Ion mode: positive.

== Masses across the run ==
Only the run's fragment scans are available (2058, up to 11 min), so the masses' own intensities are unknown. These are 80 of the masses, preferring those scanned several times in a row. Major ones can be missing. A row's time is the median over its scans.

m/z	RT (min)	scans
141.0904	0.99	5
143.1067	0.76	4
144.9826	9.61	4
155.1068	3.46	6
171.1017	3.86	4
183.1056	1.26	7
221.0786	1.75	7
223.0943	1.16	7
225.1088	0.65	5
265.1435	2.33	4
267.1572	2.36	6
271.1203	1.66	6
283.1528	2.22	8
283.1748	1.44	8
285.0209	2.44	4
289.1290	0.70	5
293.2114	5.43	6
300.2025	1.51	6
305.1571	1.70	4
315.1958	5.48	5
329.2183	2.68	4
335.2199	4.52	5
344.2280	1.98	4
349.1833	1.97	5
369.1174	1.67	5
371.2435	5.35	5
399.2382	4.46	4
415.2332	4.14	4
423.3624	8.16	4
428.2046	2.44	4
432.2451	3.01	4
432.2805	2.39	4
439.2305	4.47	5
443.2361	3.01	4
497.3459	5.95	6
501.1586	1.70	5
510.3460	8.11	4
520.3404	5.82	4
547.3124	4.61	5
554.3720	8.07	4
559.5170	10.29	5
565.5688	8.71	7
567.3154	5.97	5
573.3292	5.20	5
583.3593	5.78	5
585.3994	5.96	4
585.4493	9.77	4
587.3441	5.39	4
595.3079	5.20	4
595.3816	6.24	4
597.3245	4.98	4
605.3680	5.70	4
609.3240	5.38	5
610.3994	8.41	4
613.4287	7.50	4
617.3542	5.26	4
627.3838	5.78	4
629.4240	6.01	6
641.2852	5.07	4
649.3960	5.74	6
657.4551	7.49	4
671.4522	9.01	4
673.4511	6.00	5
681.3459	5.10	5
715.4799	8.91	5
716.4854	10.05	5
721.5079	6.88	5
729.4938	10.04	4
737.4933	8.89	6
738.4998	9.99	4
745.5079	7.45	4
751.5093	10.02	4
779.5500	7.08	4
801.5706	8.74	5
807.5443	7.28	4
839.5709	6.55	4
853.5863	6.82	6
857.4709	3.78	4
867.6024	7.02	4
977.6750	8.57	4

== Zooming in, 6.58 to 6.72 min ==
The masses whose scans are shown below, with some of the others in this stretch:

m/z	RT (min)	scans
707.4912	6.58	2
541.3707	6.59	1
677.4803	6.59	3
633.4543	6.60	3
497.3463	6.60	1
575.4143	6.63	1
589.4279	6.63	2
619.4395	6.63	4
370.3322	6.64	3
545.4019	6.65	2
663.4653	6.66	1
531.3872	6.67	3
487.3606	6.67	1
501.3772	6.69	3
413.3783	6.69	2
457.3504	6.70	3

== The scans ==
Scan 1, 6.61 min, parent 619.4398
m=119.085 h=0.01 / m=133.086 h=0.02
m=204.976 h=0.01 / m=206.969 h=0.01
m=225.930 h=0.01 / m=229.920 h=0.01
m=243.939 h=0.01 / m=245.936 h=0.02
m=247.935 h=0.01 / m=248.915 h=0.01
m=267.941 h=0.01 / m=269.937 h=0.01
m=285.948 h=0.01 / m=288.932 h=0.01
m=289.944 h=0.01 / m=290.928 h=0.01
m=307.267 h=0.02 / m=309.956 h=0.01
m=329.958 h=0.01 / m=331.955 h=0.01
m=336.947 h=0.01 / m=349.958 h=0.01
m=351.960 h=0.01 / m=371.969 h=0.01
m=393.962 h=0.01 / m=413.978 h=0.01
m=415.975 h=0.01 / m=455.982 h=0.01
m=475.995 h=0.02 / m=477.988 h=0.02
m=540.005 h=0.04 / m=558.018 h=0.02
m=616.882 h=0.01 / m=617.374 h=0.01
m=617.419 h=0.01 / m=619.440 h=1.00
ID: The ion is C31H64NaO10+. This ion alone may not settle the call.

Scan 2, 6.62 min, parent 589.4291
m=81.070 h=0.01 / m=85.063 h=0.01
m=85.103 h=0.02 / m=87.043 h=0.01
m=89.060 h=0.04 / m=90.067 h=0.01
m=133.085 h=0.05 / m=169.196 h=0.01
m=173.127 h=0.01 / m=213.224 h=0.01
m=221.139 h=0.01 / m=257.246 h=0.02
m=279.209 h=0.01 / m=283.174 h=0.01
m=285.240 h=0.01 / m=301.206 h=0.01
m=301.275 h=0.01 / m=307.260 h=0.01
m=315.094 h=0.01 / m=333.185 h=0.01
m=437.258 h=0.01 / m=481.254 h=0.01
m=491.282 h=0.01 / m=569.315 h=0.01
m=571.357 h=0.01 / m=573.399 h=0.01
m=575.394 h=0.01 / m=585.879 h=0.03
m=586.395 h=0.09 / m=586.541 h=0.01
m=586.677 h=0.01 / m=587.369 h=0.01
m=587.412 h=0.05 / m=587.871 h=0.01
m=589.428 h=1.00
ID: Best ion formula, uncertain: C30H62NaO9+. This scan alone may not settle the call.

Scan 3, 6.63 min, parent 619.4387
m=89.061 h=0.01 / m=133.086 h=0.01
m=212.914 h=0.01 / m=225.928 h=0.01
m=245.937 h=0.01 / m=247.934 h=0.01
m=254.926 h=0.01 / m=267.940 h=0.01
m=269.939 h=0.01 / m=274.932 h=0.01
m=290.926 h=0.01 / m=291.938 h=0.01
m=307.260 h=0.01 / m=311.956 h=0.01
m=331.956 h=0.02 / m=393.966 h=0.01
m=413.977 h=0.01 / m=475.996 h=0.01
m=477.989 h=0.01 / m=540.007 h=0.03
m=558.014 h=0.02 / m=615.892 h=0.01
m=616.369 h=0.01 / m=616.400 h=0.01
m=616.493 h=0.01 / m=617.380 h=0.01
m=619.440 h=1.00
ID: The ion is C31H64NaO10+. This ion alone may not settle the call.

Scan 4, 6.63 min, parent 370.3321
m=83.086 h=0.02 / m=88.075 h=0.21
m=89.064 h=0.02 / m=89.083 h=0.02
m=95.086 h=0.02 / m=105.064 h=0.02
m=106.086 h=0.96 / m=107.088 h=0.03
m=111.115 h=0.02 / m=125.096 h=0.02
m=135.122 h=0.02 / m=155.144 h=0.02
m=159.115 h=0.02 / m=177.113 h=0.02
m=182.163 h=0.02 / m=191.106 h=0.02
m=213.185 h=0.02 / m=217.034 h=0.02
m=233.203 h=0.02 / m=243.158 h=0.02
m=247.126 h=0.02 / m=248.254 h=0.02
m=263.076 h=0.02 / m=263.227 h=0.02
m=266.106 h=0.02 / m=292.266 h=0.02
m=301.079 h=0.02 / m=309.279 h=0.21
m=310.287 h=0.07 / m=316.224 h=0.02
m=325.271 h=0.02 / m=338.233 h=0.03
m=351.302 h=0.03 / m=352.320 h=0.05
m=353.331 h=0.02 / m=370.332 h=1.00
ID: Probably FA 18:1 amide of diethanolamine, C22H43NO3, as [M+H]+. Estimated probability 0.87.
Assigned peaks: 370.332 precursor; 352.320 C22H42NO2+ loss of H2O; 309.279 C20H37O2+ loss of C2H7NO; 106.086 C4H12NO2+; 88.075 C4H10NO+

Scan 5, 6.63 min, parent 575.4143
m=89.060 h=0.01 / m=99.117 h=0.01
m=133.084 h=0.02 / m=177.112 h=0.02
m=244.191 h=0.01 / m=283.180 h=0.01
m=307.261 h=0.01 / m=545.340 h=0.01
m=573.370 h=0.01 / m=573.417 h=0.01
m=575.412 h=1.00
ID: Best ion formula, uncertain: C29H60NaO9+. This scan alone may not settle the call.

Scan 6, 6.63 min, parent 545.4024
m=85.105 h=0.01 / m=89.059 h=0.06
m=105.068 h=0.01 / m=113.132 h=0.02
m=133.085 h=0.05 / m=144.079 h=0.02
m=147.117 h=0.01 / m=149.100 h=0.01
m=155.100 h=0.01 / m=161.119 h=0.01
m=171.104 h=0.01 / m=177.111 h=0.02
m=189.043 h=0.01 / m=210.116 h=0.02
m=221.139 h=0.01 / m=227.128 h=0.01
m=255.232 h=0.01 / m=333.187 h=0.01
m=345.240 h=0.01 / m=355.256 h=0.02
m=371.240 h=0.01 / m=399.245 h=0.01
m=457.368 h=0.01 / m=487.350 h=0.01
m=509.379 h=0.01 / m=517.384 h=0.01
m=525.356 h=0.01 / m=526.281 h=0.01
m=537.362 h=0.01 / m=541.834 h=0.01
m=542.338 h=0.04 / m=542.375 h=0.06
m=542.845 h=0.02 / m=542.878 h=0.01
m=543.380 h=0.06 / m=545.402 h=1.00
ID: Best ion formula, uncertain: C30H57O8+. This scan alone may not settle the call.

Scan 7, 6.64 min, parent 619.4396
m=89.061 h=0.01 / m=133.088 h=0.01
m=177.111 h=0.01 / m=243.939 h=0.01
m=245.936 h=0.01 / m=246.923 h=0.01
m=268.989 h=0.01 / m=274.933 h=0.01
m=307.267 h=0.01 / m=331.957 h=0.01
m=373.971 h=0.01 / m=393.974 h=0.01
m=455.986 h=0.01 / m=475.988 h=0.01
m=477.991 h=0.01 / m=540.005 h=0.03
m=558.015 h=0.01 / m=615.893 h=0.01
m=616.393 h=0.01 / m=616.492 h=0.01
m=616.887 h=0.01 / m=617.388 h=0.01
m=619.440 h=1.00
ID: The ion is C31H64NaO10+. This ion alone may not settle the call.

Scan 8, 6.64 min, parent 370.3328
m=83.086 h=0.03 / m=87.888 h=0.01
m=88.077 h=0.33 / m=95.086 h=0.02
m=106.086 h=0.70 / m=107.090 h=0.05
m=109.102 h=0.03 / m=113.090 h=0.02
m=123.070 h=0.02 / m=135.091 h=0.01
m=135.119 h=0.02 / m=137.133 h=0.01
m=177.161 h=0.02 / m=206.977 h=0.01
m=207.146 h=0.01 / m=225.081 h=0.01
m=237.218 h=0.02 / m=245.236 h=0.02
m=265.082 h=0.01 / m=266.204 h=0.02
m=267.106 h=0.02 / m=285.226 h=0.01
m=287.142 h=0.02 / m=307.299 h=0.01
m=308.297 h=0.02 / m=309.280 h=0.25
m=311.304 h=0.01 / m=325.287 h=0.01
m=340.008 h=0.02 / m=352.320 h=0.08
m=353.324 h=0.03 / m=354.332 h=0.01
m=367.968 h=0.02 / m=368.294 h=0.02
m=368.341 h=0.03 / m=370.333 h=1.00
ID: The ion is C22H44NO3+. This scan alone may not settle the call. Estimated probability 0.94.
Assigned peaks: 370.333 precursor; 352.320 C22H42NO2+ loss of H2O; 309.280 C20H37O2+ loss of C2H7NO; 109.102 C8H13+; 106.086 C4H12NO2+; 83.086 C6H11+

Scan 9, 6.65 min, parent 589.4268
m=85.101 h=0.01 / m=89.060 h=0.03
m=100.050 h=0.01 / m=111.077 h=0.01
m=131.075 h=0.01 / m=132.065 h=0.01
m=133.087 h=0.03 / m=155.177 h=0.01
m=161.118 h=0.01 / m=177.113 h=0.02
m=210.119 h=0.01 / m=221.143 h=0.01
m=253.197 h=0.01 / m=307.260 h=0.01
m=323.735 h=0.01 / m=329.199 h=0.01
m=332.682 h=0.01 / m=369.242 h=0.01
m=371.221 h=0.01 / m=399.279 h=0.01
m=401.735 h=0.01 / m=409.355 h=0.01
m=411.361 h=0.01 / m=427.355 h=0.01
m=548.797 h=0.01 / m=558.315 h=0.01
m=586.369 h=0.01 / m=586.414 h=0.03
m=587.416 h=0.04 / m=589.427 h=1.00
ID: Best ion formula, uncertain: C30H62NaO9+. This scan alone may not settle the call.

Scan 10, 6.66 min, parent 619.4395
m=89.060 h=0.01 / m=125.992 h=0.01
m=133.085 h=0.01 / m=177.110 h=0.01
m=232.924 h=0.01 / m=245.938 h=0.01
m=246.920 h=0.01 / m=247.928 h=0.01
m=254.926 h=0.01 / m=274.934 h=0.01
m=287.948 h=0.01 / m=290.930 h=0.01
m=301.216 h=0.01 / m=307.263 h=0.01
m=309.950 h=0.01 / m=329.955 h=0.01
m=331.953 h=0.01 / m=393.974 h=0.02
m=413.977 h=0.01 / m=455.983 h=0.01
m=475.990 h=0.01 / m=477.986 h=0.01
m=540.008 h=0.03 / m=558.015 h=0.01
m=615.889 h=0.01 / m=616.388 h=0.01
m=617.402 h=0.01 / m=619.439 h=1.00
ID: The ion is C31H64NaO10+. This ion alone may not settle the call.

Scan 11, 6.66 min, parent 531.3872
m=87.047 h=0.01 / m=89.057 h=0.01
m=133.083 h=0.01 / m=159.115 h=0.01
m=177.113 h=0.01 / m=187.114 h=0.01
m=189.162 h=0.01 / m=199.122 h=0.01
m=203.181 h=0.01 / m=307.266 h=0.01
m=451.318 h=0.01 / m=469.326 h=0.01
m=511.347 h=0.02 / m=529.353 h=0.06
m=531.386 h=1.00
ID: Best ion formula, uncertain: C27H56NaO8+. This scan alone may not settle the call.

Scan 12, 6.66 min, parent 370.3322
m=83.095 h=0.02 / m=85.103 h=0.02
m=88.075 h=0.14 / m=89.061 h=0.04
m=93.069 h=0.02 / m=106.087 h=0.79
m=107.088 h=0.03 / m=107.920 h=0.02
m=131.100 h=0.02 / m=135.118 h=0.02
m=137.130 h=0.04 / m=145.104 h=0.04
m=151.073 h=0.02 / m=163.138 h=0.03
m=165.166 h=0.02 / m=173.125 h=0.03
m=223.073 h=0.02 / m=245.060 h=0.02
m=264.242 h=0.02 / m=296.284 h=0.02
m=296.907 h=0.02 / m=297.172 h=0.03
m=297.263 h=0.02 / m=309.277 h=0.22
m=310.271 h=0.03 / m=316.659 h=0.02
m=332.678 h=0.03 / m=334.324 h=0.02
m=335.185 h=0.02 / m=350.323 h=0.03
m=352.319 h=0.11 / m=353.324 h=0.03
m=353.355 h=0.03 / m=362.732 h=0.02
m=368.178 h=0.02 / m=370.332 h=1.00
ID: The ion is C22H44NO3+. This scan alone may not settle the call. Estimated probability 0.98.
Assigned peaks: 370.332 precursor; 352.319 C22H42NO2+ loss of H2O; 309.277 C20H37O2+ loss of C2H7NO; 106.087 C4H12NO2+; 88.075 C4H10NO+

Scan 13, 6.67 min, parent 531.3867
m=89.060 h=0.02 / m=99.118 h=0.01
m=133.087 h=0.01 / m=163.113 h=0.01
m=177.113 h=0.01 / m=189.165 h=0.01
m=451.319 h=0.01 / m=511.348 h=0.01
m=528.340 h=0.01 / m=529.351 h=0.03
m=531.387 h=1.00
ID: The ion is C27H56NaO8+. This ion alone may not settle the call.

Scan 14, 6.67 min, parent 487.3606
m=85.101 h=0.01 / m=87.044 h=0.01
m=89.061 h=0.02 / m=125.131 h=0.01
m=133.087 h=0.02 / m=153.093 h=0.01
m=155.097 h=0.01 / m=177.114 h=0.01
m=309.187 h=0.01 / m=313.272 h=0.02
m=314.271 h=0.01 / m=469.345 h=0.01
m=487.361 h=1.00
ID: Best ion formula, uncertain: C25H52NaO7+. This scan alone may not settle the call.

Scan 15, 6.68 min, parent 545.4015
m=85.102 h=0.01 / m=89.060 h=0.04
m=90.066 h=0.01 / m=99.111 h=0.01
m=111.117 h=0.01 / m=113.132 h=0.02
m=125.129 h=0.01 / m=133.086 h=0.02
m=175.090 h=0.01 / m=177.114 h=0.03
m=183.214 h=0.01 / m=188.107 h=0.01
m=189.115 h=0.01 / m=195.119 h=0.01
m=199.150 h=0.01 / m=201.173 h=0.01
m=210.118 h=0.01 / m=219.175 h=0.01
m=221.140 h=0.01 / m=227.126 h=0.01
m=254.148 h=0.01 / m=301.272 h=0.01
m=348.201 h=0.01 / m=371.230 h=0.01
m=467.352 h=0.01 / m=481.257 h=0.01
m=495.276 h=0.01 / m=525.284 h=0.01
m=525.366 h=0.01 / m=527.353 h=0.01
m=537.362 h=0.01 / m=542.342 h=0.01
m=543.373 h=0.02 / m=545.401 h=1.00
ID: Best ion formula, uncertain: C28H58NaO8+. This scan alone may not settle the call.

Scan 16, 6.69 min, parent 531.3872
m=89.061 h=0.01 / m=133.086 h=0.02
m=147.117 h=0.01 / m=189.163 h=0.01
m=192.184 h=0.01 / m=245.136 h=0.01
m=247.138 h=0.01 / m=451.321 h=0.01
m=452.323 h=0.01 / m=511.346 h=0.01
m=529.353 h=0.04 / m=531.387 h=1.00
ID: Best ion formula, uncertain: C27H56NaO8+. This scan alone may not settle the call.

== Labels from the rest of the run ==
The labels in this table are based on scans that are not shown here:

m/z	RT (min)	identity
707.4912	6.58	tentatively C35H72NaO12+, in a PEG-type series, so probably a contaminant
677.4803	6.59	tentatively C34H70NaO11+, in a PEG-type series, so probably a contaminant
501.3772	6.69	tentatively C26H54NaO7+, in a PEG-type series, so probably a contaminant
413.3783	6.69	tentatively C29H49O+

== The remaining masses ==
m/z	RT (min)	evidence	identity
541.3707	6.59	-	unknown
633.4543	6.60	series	probably a PEG-type polymer or detergent, in a series 44.026 Da apart in neutral mass
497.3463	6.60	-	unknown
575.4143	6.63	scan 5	tentatively C29H60NaO9+, in a PEG-type series, so probably a contaminant
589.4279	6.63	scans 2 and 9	tentatively C30H62NaO9+, in a PEG-type series, so probably a contaminant
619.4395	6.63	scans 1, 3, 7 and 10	probably C31H64NaO10+, in a PEG-type series, so probably a contaminant
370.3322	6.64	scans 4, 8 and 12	likely FA 18:1 amide of diethanolamine, C22H43NO3 [M+H]+, usually a lab contaminant
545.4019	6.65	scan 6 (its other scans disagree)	tentatively C30H57O8+, in a PEG-type series, so probably a contaminant
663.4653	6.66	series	probably a PEG-type polymer or detergent, in a series 44.026 Da apart in neutral mass
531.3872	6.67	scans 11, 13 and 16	tentatively C27H56NaO8+, in a PEG-type series, so probably a contaminant
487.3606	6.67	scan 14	tentatively C25H52NaO7+, in a PEG-type series, so probably a contaminant
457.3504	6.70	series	probably a PEG-type polymer or detergent, in a series 44.026 Da apart in neutral mass